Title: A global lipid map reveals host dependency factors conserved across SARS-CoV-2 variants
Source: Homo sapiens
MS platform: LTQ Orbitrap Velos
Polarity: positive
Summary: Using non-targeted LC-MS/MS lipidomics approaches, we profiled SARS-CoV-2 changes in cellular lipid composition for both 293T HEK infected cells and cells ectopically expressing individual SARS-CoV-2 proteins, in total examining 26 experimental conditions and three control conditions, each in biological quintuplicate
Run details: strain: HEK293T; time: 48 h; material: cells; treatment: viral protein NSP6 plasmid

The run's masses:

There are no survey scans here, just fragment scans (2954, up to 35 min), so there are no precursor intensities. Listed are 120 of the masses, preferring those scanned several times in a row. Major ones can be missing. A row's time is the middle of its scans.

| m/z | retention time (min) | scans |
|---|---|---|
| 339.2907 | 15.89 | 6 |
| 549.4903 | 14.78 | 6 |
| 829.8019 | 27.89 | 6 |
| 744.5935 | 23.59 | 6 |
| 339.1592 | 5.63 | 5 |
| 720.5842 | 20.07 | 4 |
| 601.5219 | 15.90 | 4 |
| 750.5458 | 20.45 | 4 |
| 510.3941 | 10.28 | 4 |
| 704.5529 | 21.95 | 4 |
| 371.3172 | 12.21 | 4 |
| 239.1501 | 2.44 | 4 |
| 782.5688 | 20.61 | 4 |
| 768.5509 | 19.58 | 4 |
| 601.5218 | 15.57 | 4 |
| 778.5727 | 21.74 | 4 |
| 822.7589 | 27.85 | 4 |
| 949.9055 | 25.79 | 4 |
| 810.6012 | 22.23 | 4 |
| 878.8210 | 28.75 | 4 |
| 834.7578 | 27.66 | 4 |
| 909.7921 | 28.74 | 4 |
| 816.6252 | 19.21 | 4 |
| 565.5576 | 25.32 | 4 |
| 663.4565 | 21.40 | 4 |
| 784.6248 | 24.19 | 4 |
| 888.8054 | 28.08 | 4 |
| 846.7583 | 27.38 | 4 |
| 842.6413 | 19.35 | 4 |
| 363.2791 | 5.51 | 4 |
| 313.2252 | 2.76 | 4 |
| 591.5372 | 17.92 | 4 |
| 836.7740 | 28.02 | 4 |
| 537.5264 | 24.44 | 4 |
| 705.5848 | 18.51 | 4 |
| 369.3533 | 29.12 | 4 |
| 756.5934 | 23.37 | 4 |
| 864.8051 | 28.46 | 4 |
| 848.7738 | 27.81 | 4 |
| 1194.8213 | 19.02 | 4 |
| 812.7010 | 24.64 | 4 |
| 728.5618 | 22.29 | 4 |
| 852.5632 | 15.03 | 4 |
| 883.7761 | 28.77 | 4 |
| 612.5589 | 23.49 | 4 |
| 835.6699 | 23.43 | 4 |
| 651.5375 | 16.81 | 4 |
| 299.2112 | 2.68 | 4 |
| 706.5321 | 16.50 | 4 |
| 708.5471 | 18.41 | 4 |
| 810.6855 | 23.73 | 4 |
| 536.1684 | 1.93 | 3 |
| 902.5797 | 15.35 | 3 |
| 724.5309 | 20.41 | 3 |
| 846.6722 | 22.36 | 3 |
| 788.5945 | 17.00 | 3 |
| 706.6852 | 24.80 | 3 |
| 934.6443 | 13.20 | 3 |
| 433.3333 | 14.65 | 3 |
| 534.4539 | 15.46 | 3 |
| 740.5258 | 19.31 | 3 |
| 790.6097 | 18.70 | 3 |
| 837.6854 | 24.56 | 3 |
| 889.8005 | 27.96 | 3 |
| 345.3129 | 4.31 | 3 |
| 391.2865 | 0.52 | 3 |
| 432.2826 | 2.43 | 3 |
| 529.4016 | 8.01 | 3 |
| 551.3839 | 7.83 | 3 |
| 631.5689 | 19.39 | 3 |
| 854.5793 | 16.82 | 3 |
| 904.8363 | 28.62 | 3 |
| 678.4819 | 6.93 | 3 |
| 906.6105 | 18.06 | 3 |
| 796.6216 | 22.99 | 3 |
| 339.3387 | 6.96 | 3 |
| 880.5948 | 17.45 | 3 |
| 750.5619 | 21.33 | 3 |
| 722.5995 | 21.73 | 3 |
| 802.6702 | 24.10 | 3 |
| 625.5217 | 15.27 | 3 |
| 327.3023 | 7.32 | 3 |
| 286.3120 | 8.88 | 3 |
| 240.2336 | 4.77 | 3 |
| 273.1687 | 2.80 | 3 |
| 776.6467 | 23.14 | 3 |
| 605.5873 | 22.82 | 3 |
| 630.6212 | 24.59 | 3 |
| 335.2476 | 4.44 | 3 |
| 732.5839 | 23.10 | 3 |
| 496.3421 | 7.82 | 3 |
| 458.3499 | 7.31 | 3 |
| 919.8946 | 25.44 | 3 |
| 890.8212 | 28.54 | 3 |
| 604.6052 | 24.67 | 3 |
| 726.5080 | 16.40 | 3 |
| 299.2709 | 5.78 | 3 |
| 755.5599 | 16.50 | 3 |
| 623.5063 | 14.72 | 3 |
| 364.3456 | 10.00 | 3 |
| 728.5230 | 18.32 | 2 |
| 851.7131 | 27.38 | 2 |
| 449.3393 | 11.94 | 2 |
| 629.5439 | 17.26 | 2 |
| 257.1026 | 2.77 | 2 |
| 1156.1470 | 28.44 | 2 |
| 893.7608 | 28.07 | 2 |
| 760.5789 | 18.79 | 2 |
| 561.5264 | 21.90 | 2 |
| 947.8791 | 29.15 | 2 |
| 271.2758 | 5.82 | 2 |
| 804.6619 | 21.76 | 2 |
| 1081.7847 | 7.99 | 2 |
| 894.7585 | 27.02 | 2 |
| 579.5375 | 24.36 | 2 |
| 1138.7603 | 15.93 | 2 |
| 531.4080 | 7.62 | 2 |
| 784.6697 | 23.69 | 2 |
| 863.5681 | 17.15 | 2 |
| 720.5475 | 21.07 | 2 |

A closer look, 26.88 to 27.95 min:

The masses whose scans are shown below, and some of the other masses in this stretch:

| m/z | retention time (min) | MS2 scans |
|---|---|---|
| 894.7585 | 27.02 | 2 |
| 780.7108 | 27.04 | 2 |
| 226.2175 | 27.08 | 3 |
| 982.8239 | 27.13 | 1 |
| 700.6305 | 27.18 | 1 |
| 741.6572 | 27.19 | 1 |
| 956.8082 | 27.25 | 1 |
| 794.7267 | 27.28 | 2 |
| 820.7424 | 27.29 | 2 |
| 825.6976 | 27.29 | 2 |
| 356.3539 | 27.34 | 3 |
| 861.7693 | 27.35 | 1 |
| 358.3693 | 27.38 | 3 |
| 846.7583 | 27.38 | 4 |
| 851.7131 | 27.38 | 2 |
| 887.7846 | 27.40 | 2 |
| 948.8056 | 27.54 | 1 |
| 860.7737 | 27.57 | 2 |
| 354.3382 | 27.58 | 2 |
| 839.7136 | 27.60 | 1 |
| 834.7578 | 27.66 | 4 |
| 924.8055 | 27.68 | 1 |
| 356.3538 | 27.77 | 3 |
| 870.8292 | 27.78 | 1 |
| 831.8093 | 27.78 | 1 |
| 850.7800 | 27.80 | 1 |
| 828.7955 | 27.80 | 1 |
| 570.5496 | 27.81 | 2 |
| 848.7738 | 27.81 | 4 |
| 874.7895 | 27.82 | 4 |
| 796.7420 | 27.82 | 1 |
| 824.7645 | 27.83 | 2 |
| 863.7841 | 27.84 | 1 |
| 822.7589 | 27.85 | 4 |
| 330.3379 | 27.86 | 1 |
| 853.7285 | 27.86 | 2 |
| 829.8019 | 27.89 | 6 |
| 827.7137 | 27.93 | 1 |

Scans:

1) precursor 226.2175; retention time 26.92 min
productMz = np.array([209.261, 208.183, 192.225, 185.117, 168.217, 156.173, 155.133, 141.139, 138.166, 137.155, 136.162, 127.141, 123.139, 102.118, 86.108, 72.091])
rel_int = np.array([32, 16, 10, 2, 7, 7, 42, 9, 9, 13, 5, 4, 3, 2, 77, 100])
Best ion formula, uncertain: C14H28NO+. This scan alone may not settle the call. Much of the strong signal is not assigned to this ion.

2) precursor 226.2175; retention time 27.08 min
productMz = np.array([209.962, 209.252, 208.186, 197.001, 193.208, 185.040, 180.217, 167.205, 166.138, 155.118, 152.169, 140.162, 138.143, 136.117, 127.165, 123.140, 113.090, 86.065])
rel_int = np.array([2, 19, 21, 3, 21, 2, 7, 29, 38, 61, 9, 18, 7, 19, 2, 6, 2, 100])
Best ion formula, uncertain: C14H28NO+. This scan alone may not settle the call. Much of the strong signal is not assigned to this ion.

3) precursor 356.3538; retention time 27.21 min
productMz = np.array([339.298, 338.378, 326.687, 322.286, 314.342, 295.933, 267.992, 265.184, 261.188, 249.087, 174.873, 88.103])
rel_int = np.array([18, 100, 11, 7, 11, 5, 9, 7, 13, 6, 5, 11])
Best ion formula, uncertain: C22H46NO2+. Much of the strong signal is not assigned to this ion.

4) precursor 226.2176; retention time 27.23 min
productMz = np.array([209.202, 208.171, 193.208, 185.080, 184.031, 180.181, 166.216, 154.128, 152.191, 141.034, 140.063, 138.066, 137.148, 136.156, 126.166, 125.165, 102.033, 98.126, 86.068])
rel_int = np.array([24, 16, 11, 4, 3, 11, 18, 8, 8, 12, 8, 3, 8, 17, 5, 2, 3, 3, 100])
Best ion formula, uncertain: C14H28NO+. This scan alone may not settle the call. Much of the strong signal is not assigned to this ion.

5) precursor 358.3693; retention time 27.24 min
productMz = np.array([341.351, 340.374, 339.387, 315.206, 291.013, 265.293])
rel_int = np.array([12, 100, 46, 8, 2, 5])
Best ion formula, uncertain: C22H48NO2+. Much of the strong signal is not assigned to this ion.

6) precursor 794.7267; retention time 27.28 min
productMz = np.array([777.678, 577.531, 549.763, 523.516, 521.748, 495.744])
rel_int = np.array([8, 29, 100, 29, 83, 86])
Best ion formula, uncertain: C49H96NO6+. Much of the strong signal is not assigned to this ion.

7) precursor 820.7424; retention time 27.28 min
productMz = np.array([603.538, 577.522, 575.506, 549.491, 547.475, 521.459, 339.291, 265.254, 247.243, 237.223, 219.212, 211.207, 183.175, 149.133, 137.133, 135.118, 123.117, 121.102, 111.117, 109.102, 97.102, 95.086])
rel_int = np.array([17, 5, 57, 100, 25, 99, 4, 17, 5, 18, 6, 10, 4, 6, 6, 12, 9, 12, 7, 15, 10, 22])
triacylglycerol; TG 48:2; C51H94O6; [M+NH4]+.
Assigned peaks: 95.086: C7H11+; 97.102: C7H13+; 109.102: C8H13+; 111.117: C8H15+; 121.102: C9H13+; 123.117: C9H15+; 135.118: C10H15+; 137.133: C10H17+; 149.133: C11H17+; 211.207: C14H27O+; 219.212: C16H27+; 237.223: C16H29O+; 247.243: C18H31+; 265.254: C18H33O+; 521.459: C33H61O4+; 547.475: C35H63O4+; 549.491: C35H65O4+; 575.506: C37H67O4+; 577.522: C37H69O4+; 603.538: C39H71O4+

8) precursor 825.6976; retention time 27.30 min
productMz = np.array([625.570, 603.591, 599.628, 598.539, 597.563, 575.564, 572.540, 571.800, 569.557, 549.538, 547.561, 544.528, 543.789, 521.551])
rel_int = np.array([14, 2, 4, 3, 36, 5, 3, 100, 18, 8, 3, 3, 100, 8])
Appears at about the same time as scan 7, and the two masses fit one molecule, C51H94O6, as [M+NH4]+ there and [M+Na]+ here. That would make the ion C51H94NaO6+.

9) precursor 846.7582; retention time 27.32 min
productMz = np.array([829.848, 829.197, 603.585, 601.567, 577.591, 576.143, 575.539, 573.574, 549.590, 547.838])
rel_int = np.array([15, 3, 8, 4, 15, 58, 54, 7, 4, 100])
Best ion formula, uncertain: C53H100NO6+. This scan alone may not settle the call. Much of the strong signal is not assigned to this ion.

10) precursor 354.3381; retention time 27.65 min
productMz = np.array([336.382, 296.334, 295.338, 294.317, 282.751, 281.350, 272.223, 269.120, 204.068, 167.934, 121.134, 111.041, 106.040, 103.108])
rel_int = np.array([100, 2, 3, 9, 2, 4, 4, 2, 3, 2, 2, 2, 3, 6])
Best ion formula, uncertain: C22H44NO2+. Much of the strong signal is not assigned to this ion.

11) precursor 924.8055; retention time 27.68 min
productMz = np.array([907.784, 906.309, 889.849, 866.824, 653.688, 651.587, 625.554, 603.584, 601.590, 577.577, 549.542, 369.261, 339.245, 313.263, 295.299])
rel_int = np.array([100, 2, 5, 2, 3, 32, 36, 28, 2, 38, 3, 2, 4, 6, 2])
Ion formula C59H106NO6+; adduct and structure open. This scan alone may not settle the call.

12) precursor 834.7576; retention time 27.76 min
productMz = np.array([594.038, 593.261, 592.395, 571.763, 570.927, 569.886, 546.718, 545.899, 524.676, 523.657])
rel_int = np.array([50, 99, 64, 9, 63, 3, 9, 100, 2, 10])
Best ion formula, uncertain: C52H100NO6+. This scan alone may not settle the call. Much of the strong signal is not assigned to this ion.

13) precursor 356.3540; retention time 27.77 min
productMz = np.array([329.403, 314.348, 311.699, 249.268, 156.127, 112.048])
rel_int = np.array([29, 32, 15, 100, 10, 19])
Best ion formula, uncertain: C22H46NO2+.

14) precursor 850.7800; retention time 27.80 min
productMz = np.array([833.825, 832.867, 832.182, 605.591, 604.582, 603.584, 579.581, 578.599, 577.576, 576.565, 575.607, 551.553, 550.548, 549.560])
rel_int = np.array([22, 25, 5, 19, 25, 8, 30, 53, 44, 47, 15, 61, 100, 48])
Best ion formula, uncertain: C53H102NO6+. The selected precursor is its M+2 isotope peak.

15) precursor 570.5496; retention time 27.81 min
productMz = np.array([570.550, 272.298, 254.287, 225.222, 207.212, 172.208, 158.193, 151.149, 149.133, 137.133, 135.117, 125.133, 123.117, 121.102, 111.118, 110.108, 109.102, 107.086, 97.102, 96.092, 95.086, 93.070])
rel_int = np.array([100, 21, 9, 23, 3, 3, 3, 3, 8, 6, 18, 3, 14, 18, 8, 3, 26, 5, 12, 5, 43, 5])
Small ions: 151.149 C11H19+, 149.133 C11H17+, 137.133 C10H17+, 135.117 C10H15+, 125.133 C9H17+, 123.117 C9H15+, 121.102 C9H13+, 111.118 C8H15+, 109.102 C8H13+, 107.086 C8H11+, 97.102 C7H13+, 95.086 C7H11+, 93.070 C7H9+. Candidate ion formulas, none certain: C35H72NO4+ 0.20.

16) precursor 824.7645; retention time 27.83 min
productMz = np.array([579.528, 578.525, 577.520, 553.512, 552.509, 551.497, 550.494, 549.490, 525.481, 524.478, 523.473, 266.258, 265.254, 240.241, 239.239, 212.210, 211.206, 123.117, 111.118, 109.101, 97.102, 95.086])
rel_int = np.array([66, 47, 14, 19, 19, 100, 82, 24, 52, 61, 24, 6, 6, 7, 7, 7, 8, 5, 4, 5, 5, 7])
Small ions: 109.101 C8H13+, 95.086 C7H11+.

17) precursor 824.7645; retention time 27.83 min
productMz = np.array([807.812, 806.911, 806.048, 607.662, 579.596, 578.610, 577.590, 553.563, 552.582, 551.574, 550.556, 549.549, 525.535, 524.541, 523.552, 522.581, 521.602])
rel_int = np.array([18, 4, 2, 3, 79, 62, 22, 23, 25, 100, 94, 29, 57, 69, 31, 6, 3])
Best ion formula, uncertain: C51H100NO6+. The selected precursor is its M+2 isotope peak.

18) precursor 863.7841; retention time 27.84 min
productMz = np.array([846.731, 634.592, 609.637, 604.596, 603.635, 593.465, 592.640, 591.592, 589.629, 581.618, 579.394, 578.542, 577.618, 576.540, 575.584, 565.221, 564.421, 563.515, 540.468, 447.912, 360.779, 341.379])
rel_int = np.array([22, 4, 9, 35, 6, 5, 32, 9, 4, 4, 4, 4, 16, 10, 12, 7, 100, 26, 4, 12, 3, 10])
Best ion formula, uncertain: C53H103N2O6+. Another ion of the same compound would help confirm this.

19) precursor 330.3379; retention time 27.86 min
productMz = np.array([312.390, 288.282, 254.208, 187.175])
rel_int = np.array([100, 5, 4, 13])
Best ion formula, uncertain: C20H44NO2+. Much of the strong signal is not assigned to this ion.

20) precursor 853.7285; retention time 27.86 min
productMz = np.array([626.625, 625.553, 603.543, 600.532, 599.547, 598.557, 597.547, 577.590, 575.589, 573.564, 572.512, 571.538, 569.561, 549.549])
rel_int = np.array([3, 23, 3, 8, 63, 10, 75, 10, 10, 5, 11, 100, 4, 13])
Ion formula C53H98NaO6+; adduct and structure open. This scan alone may not settle the call.

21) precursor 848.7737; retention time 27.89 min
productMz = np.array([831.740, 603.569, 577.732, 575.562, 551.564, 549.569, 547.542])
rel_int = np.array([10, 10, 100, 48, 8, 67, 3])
Ion formula C53H102NO6+; adduct and structure open. This scan alone may not settle the call.

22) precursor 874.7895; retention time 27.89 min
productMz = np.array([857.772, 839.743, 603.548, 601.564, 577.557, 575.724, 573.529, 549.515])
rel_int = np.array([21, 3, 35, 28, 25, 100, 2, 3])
Best ion formula, uncertain: C55H104NO6+.

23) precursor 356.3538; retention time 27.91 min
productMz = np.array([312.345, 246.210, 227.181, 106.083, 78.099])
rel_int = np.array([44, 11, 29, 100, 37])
Best ion formula, uncertain: C22H46NO2+. Much of the strong signal is not assigned to this ion.

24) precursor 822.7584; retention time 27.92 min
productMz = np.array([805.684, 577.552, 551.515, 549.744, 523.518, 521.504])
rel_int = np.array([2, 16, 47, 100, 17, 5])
Best ion formula, uncertain: C51H100NO6+. This scan alone may not settle the call.

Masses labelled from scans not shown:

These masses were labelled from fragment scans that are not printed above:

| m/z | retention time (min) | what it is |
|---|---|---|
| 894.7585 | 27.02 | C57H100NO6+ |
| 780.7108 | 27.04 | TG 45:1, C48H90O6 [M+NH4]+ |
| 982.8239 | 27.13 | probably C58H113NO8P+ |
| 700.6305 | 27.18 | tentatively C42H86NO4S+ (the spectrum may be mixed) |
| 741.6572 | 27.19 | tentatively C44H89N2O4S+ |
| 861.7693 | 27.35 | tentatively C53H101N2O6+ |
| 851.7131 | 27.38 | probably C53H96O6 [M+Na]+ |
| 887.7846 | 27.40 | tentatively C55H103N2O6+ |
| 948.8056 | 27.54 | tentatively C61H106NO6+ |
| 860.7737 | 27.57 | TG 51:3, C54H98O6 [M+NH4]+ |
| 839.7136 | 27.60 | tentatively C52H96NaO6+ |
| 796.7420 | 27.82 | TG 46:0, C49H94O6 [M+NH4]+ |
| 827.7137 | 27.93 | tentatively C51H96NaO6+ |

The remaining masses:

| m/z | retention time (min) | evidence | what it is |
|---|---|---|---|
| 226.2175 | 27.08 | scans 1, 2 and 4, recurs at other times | tentatively C14H28NO+ (the spectrum may be mixed) (perhaps background, or a peak's tail) |
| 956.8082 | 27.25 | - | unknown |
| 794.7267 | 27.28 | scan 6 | tentatively C49H96NO6+ (the spectrum may be mixed) |
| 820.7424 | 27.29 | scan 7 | TG 48:2, C51H94O6 [M+NH4]+ |
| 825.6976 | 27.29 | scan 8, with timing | probably [M+Na]+ of the molecule that gives 820.7424 (TG 48:2) |
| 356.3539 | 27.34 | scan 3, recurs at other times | tentatively C22H46NO2+ (the spectrum may be mixed) (perhaps background, or a peak's tail) |
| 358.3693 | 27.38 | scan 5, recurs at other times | tentatively C22H48NO2+ (the spectrum may be mixed) (perhaps background, or a peak's tail) |
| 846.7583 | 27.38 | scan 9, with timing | probably [M+NH4]+ of the molecule that gives 851.7131 (C53H96O6) |
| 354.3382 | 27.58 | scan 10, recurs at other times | tentatively C22H44NO2+ (the spectrum may be mixed) (perhaps background, or a peak's tail) |
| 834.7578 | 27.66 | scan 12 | tentatively C52H100NO6+ (the spectrum may be mixed) |
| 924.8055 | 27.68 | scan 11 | probably C59H106NO6+ |
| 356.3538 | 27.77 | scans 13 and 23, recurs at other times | tentatively C22H46NO2+ (perhaps background, or a peak's tail) |
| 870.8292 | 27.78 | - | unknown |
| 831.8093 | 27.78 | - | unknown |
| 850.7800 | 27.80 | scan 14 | perhaps an isotope peak of C53H102NO6+ |
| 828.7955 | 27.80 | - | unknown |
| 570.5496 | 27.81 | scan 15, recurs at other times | unknown (perhaps background, or a peak's tail) |
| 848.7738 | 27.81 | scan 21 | probably C53H102NO6+ |
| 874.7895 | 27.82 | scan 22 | tentatively C55H104NO6+ |
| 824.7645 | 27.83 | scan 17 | perhaps an isotope peak of C51H100NO6+ |
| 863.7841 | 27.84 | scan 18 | tentatively C53H103N2O6+ |
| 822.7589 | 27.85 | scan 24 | tentatively C51H100NO6+ |
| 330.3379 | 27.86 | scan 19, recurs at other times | tentatively C20H44NO2+ (the spectrum may be mixed) (perhaps background, or a peak's tail) |
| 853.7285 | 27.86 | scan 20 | probably C53H98NaO6+ |
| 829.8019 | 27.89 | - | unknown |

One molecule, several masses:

- At 27.29 min, 2 masses probably come from one molecule, TG 48:2 (C51H94O6): 820.7424 [M+NH4]+ and 825.6976 [M+Na]+.
- At 27.38 min, 2 masses probably come from one molecule, C53H96O6: 851.7131 [M+Na]+ and 846.7583 [M+NH4]+.